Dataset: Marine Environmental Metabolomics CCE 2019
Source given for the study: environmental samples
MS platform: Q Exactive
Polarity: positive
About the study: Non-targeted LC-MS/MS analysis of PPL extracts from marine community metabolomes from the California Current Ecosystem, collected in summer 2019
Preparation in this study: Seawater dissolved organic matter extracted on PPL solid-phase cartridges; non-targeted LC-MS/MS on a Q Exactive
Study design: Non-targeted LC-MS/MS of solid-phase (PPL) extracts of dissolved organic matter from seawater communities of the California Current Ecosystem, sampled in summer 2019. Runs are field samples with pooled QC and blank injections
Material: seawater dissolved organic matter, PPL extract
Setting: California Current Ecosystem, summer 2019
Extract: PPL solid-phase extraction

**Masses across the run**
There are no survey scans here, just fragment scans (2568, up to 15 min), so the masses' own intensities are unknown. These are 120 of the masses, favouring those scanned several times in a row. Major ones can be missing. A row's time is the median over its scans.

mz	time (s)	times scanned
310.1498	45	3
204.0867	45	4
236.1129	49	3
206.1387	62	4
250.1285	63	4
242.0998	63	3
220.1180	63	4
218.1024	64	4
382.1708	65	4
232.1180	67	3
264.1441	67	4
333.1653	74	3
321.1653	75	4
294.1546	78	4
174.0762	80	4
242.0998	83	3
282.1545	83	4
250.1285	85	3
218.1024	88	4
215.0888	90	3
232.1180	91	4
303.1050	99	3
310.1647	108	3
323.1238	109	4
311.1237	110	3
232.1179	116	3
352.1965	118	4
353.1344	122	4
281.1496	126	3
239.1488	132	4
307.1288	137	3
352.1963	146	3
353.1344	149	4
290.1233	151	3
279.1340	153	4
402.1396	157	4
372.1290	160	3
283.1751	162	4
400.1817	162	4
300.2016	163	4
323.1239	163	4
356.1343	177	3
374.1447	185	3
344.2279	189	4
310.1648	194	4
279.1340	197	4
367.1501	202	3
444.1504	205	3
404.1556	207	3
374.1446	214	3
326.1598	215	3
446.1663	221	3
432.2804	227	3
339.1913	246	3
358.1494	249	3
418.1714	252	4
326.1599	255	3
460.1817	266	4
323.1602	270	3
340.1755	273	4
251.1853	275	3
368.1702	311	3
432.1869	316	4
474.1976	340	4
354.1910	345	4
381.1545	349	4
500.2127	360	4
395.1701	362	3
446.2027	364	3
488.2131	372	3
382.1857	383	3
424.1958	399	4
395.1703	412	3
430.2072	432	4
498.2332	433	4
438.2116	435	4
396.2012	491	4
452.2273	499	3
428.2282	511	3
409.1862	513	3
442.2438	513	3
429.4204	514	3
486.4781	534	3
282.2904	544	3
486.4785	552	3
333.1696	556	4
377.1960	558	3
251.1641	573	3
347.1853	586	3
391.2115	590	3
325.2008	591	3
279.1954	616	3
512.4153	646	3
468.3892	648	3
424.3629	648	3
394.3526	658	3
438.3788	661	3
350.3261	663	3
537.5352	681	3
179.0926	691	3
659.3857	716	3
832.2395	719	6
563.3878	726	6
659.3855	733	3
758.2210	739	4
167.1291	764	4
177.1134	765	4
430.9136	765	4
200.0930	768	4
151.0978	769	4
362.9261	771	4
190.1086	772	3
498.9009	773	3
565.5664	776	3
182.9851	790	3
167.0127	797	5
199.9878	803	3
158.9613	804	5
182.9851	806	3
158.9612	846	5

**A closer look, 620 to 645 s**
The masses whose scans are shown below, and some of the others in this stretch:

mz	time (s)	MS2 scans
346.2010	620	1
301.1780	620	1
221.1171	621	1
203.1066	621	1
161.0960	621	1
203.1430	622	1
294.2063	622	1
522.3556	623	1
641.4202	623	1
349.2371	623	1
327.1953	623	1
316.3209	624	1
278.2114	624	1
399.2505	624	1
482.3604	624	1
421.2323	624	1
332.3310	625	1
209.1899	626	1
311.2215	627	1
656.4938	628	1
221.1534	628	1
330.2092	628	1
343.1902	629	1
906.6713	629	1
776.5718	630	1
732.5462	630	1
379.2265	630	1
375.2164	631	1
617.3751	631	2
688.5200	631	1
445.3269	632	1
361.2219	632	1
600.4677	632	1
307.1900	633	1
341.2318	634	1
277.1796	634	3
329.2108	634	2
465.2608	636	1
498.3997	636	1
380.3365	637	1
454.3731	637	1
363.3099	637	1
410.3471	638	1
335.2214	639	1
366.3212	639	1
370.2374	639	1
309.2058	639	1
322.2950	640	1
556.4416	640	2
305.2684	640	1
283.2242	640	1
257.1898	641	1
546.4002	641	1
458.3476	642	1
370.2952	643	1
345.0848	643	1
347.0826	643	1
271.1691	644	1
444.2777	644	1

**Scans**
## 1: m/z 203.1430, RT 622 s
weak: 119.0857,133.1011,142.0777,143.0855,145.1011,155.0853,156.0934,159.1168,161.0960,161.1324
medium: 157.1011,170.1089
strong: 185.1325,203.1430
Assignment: C14H19O+; most likely C14H18O as [M+H]+. No structure assigned. (p = 0.72)

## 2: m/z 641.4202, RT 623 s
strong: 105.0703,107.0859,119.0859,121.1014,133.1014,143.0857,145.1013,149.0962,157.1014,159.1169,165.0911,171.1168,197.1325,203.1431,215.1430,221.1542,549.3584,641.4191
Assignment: The ion is C42H57O5+. (p = 0.95). Likely class: Prenol lipids.
Possible structures for C42H58O6 [M+H-H2O]+ (probability):
0.23 Fucoxanthin, CC(=O)OC1CC(C)(C)C(=C=CC(C)=CC=CC(C)=CC=CC=C(C)C=CC=C(C)C(=O)CC23OC2(C)CC(O)CC3(C)C)C(C)(O)C1
0.77 something else

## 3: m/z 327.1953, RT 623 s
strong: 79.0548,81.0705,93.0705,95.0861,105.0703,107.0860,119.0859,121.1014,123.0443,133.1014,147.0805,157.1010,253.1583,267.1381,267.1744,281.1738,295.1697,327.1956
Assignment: The ion is C21H27O3+. (p = 1.00)

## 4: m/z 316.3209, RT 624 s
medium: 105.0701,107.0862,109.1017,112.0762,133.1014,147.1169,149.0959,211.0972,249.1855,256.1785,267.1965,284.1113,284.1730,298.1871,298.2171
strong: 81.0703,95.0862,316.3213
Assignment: Ion formula probably C19H42NO2+. This spectrum alone may not be enough to confirm it.

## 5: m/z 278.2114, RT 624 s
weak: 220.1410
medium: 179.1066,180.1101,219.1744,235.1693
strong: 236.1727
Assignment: Ion formula probably C17H28NO2+. A better scan would help confirm this.

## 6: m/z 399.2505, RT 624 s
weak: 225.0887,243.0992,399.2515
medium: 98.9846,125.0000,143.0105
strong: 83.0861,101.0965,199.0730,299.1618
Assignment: Neutral formula C18H39O7P ([M+H]+); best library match Tri(butoxyethyl)phosphate, SMILES C(COCCCC)OP(=O)(OCCOCCCC)OCCOCCCC.

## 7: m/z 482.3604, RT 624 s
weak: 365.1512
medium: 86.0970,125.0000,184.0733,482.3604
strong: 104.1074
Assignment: Likely the lipid LPC O-16:0 (C24H52NO6P, [M+H]+). (p = 0.84)

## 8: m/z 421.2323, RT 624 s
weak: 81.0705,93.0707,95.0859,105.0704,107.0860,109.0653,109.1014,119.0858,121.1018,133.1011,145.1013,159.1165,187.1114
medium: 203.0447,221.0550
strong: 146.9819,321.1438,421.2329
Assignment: Appears at about the same time as scan 6, and the two masses fit one molecule, C18H39O7P, as [M+H]+ there and [M+Na]+ here. Likely Tri(butoxyethyl)phosphate, CCCCOCCOP(=O)(OCCOCCCC)OCCOCCCC (C18H39O7P, [M+Na]+). (p = 0.77). Likely class: Organic phosphoric acids and derivatives.
Possible structures for C18H39O7P [M+Na]+ (probability):
0.77 Tri(butoxyethyl)phosphate, CCCCOCCOP(=O)(OCCOCCCC)OCCOCCCC
0.07 tris[2-(2-methylpropoxy)ethyl] phosphate, CC(C)COCCOP(=O)(OCCOCC(C)C)OCCOCC(C)C
0.16 something else

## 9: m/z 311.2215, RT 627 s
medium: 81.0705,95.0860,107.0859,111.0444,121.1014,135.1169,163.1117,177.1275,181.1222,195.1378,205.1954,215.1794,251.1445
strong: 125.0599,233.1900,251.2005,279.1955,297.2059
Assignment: C18H31O4+; most likely C18H30O4 as [M+H]+. No structure assigned. (p = 0.81)

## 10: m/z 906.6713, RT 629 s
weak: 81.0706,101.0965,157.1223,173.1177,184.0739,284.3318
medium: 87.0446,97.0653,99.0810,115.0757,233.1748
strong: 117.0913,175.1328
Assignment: Likely CC(O)COC(C)COC(C)COC(C)COC(C)COC(C)COC(C)COC(C)COC(C)COC(C)COC(C)COC(C)COC(C)COC(C)COC(C)CO (C45H92O16, [M+NH4]+). (p = 0.77). Likely class: Organooxygen compounds.
Possible structures for C45H92O16 [M+NH4]+ (probability):
0.77 CC(O)COC(C)COC(C)COC(C)COC(C)COC(C)COC(C)COC(C)COC(C)COC(C)COC(C)COC(C)COC(C)COC(C)COC(C)CO
0.23 something else

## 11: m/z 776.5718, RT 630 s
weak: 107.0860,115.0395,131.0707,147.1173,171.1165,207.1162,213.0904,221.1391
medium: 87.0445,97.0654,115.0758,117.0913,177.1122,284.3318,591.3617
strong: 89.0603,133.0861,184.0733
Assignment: Ion formula probably C38H82NO14+. (p = 0.50). Likely class: Organooxygen compounds.
Possible structures for C38H78O14 [M+NH4]+ (probability):
0.42 CCCCCCCCCCCCOCCOCCOCCOCCOCCOCCOCCOCCOCCOCCOCCOCCOCCO
0.58 something else

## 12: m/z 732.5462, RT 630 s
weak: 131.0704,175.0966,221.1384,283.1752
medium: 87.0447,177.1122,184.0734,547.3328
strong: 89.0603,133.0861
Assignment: Tentatively CCCCCCCCCCCCOCCOCCOCCOCCOCCOCCOCCOCCOCCOCCOCCOCCO or a related isomer (C36H74O13, [M+NH4]+). (p = 0.53)

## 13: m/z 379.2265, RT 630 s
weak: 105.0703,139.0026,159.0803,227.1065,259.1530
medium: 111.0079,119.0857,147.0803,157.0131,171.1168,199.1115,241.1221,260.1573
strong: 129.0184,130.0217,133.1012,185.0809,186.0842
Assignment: Ion formula probably C25H31O3+. Some main peaks are unassigned, so the spectrum may be mixed.

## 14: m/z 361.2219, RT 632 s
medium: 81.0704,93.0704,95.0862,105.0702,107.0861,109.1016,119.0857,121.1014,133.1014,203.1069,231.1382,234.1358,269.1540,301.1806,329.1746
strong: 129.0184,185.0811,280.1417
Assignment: Tentatively Tributyl citrate, CCCCOC(=O)CC(O)(CC(=O)OCCCC)C(=O)OCCCC or a related isomer (C18H32O7, [M+H]+). A better scan would help confirm this. (p = 0.63)

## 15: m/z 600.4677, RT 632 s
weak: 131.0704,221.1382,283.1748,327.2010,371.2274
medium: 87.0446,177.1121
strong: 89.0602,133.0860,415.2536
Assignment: [M+NH4]+ of C30H62O10; probably Polidocanol, CCCCCCCCCCCCOCCOCCOCCOCCOCCOCCOCCOCCOCCO or a near isomer. (p = 0.86) Likely class: Organooxygen compounds.

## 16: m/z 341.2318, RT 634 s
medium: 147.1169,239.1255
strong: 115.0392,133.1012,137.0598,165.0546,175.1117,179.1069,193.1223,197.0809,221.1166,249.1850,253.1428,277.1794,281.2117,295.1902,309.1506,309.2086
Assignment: C19H33O5+; most likely C19H32O5 as [M+H]+. No structure assigned. (p = 0.79)

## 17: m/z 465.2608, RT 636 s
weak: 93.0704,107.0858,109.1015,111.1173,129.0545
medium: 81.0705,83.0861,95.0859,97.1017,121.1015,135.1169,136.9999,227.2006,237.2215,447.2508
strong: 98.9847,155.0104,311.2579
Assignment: Ion formula probably C22H42O8P+. (p = 0.81)

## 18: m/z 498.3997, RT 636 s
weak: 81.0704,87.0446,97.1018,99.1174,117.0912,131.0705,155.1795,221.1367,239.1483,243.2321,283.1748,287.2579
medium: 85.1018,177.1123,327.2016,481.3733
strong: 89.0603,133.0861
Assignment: Tentatively CCCCCCCCCCCOCCOCCOCCOCCOCCOCCOCCO or a related isomer (C25H52O8, [M+NH4]+). (p = 0.55) Likely class: Organooxygen compounds.

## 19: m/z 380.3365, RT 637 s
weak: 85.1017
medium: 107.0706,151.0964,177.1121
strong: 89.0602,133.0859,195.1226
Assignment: Tentatively 3,6,9,12-Tetraoxatetracosan-1-ol, CCCCCCCCCCCCOCCOCCOCCOCCO or a related isomer (C20H42O5, [M+NH4]+). (p = 0.69) Likely class: Organooxygen compounds.

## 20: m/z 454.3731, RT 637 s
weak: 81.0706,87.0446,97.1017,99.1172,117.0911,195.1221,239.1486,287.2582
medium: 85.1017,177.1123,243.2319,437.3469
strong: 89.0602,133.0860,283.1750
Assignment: Tentatively CCCCCCCCCCCOCCOCCOCCOCCOCCOCCO or a related isomer (C23H48O7, [M+NH4]+). (p = 0.66) Likely class: Organooxygen compounds.

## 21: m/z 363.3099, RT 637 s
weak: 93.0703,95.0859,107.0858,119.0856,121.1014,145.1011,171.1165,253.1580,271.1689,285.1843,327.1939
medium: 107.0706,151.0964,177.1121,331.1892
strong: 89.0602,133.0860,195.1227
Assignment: Appears at about the same time as scan 19, and together they fit one molecule, C20H42O5, as [M+NH4]+ there and [M+H]+ here. Tentatively 3,6,9,12-Tetraoxatetracosan-1-ol, CCCCCCCCCCCCOCCOCCOCCOCCO or a related isomer (C20H42O5, [M+H]+). (p = 0.56). Likely class: Organooxygen compounds.
Possible structures for C20H42O5 [M+H]+ (probability):
0.29 3,6,9,12-Tetraoxatetracosan-1-ol, CCCCCCCCCCCCOCCOCCOCCOCCO
0.03 2-[2-[2-[2-(3-methylundecoxy)ethoxy]ethoxy]ethoxy]ethanol, CCCCCCCCC(C)CCOCCOCCOCCOCCO
0.68 something else

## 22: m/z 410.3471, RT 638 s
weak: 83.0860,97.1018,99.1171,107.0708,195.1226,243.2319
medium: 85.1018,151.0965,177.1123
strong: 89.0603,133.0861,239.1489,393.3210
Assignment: Tentatively 2-[2-[2-[2-(2-undecoxyethoxy)ethoxy]ethoxy]ethoxy]ethanol, CCCCCCCCCCCOCCOCCOCCOCCOCCO or a related isomer (C21H44O6, [M+NH4]+). (p = 0.66) Likely class: Organooxygen compounds.

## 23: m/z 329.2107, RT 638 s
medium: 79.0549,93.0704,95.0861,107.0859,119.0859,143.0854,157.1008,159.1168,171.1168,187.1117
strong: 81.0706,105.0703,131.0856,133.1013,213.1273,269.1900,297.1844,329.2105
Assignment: The ion is C21H29O3+. (p = 1.00)

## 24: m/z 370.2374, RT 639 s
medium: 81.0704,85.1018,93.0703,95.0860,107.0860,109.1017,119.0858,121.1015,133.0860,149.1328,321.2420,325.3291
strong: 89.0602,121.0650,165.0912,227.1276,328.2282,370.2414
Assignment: Neutral losses: C2H2O to 328.2282. Fragments with one fitting formula: 121.0650 C8H9O+, 109.1017 C8H13+, 95.0860 C7H11+, 89.0602 C4H9O2+, 85.1018 C6H13+. Commonly read as 89.0602 (polyethylene glycol unit), though other structures fit.

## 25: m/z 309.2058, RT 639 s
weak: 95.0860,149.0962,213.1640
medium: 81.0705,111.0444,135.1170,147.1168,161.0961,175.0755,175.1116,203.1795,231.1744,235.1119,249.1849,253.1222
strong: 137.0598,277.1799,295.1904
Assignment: C18H29O4+; most likely C18H28O4 as [M+H]+. No structure assigned. (p = 0.80)

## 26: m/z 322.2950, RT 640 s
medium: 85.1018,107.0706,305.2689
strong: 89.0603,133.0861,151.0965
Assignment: Tentatively 2-[2-(2-undecoxyethoxy)ethoxy]ethanol, CCCCCCCCCCCOCCOCCOCCO or a related isomer (C17H36O4, [M+NH4]+). (p = 0.69) Likely class: Organooxygen compounds.

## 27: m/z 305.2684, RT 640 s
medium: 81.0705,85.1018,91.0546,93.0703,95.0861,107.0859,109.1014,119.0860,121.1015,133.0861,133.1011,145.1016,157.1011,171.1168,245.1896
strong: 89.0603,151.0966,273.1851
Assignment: Appears at about the same time as scan 26, and together they fit one molecule, C17H36O4, as [M+NH4]+ there and [M+H]+ here. Tentatively 2-[2-(2-undecoxyethoxy)ethoxy]ethanol, CCCCCCCCCCCOCCOCCOCCO or a related isomer (C17H36O4, [M+H]+). (p = 0.50). Likely class: Organooxygen compounds.
Possible structures for C17H36O4 [M+H]+ (probability):
0.23 2-[2-(2-undecoxyethoxy)ethoxy]ethanol, CCCCCCCCCCCOCCOCCOCCO
0.77 something else

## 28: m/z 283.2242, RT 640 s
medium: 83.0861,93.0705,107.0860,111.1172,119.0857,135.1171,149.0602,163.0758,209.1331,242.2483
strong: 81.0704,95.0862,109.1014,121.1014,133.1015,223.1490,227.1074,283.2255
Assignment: Ion formula probably C17H31O3+. (p = 0.64)

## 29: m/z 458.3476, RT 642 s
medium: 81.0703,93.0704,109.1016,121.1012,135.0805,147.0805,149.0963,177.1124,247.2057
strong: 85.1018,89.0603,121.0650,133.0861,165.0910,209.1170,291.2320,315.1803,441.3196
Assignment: C25H48NO6+; most likely C25H44O6 as [M+NH4]+. No structure assigned. (p = 0.98).
Possible structures for C25H44O6 [M+NH4]+ (probability):
0.28 CCCCCCC(C)(C)c1ccc(OCCOCCOCCOCCOCCO)cc1
0.14 CCCCCCCCCc1ccc(OCCOCCOCCOCCOCCO)cc1
0.58 something else

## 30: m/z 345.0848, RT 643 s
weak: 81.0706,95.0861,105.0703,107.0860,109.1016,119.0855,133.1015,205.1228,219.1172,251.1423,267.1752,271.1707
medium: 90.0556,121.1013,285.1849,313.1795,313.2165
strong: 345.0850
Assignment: Fragments with one fitting formula: 121.1013 C9H13+, 119.0855 C9H11+, 95.0861 C7H11+, 90.0556 C3H8NO2+, 81.0706 C6H9+.

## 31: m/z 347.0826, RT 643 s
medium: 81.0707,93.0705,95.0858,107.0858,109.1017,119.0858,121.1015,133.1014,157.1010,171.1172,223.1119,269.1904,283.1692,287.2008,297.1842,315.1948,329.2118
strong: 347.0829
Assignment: Fragments with one fitting formula: 133.1014 C10H13+, 121.1015 C9H13+, 109.1017 C8H13+, 95.0858 C7H11+, 93.0705 C7H9+.

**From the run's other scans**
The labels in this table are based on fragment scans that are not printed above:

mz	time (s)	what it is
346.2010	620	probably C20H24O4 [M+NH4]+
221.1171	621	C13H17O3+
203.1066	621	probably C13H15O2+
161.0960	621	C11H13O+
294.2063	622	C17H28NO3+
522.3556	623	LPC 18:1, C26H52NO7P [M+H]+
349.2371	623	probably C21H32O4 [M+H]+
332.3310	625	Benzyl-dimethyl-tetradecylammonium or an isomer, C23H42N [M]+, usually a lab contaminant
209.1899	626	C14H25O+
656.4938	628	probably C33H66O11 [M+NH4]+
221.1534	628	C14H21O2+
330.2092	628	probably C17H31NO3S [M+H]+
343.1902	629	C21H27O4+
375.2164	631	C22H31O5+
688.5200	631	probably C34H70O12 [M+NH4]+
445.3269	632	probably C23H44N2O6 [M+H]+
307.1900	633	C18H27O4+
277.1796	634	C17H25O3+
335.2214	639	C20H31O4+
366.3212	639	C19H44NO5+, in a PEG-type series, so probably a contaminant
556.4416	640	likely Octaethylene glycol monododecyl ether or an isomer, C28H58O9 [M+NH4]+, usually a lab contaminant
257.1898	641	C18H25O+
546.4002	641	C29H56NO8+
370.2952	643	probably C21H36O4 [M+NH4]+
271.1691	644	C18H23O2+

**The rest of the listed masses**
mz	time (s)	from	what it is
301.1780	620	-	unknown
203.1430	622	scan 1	probably C14H18O [M+H]+
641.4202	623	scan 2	C42H57O5+
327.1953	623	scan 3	C21H27O3+
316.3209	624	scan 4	tentatively C19H42NO2+
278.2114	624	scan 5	tentatively C17H28NO2+
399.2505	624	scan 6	putatively Tri(butoxyethyl)phosphate, C18H39O7P [M+H]+, usually a lab contaminant
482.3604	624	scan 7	likely LPC O-16:0, C24H52NO6P [M+H]+
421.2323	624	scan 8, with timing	probably [M+Na]+ of the molecule that gives 399.2505 (putatively Tri(butoxyethyl)phosphate), usually a lab contaminant
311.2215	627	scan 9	probably C18H30O4 [M+H]+
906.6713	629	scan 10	likely CC(O)COC(C)COC(C)COC(C)COC(C)COC(C)COC(C)COC(C)COC(C)COC(C)COC(C)COC(C)COC(C)COC(C)COC(C)CO, C45H92O16 [M+NH4]+, usually a lab contaminant
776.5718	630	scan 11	tentatively C38H82NO14+
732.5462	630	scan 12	tentatively CCCCCCCCCCCCOCCOCCOCCOCCOCCOCCOCCOCCOCCOCCOCCOCCO or an isomer, C36H74O13 [M+NH4]+, usually a lab contaminant
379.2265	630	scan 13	tentatively C25H31O3+ (the spectrum may be mixed)
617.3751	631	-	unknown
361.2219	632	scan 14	tentatively Tributyl citrate or an isomer, C18H32O7 [M+H]+, usually a lab contaminant
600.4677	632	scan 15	likely Polidocanol or an isomer, C30H62O10 [M+NH4]+, usually a lab contaminant
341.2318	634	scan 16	probably C19H32O5 [M+H]+
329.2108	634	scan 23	C21H29O3+
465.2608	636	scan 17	tentatively C22H42O8P+
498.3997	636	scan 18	tentatively CCCCCCCCCCCOCCOCCOCCOCCOCCOCCOCCO or an isomer, C25H52O8 [M+NH4]+, usually a lab contaminant
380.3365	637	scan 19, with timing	probably [M+NH4]+ of the molecule that gives 363.3099 (tentatively 3,6,9,12-Tetraoxatetracosan-1-ol or an isomer), usually a lab contaminant
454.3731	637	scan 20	tentatively CCCCCCCCCCCOCCOCCOCCOCCOCCOCCO or an isomer, C23H48O7 [M+NH4]+, usually a lab contaminant
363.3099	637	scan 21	tentatively 3,6,9,12-Tetraoxatetracosan-1-ol or an isomer, C20H42O5 [M+H]+, usually a lab contaminant
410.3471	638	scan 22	tentatively 2-[2-[2-[2-(2-undecoxyethoxy)ethoxy]ethoxy]ethoxy]ethanol or an isomer, C21H44O6 [M+NH4]+, usually a lab contaminant
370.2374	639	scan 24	unknown
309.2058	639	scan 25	probably C18H28O4 [M+H]+
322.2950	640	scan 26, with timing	probably [M+NH4]+ of the molecule that gives 305.2684 (tentatively 2-[2-(2-undecoxyethoxy)ethoxy]ethanol or an isomer), usually a lab contaminant
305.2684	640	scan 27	tentatively 2-[2-(2-undecoxyethoxy)ethoxy]ethanol or an isomer, C17H36O4 [M+H]+, usually a lab contaminant
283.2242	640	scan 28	tentatively C17H31O3+
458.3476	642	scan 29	probably C25H44O6 [M+NH4]+
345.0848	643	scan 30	unknown
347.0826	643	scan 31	unknown
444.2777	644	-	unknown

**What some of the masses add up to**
- At 624 s, 2 masses probably come from one molecule, putatively Tri(butoxyethyl)phosphate (C18H39O7P), usually a lab contaminant: 399.2505 [M+H]+ and 421.2323 [M+Na]+.
- At 637 s, 2 masses probably come from one molecule, tentatively 3,6,9,12-Tetraoxatetracosan-1-ol or an isomer (C20H42O5), usually a lab contaminant: 363.3099 [M+H]+ and 380.3365 [M+NH4]+.
- At 640 s, 2 masses probably come from one molecule, tentatively 2-[2-(2-undecoxyethoxy)ethoxy]ethanol or an isomer (C17H36O4), usually a lab contaminant: 305.2684 [M+H]+ and 322.2950 [M+NH4]+.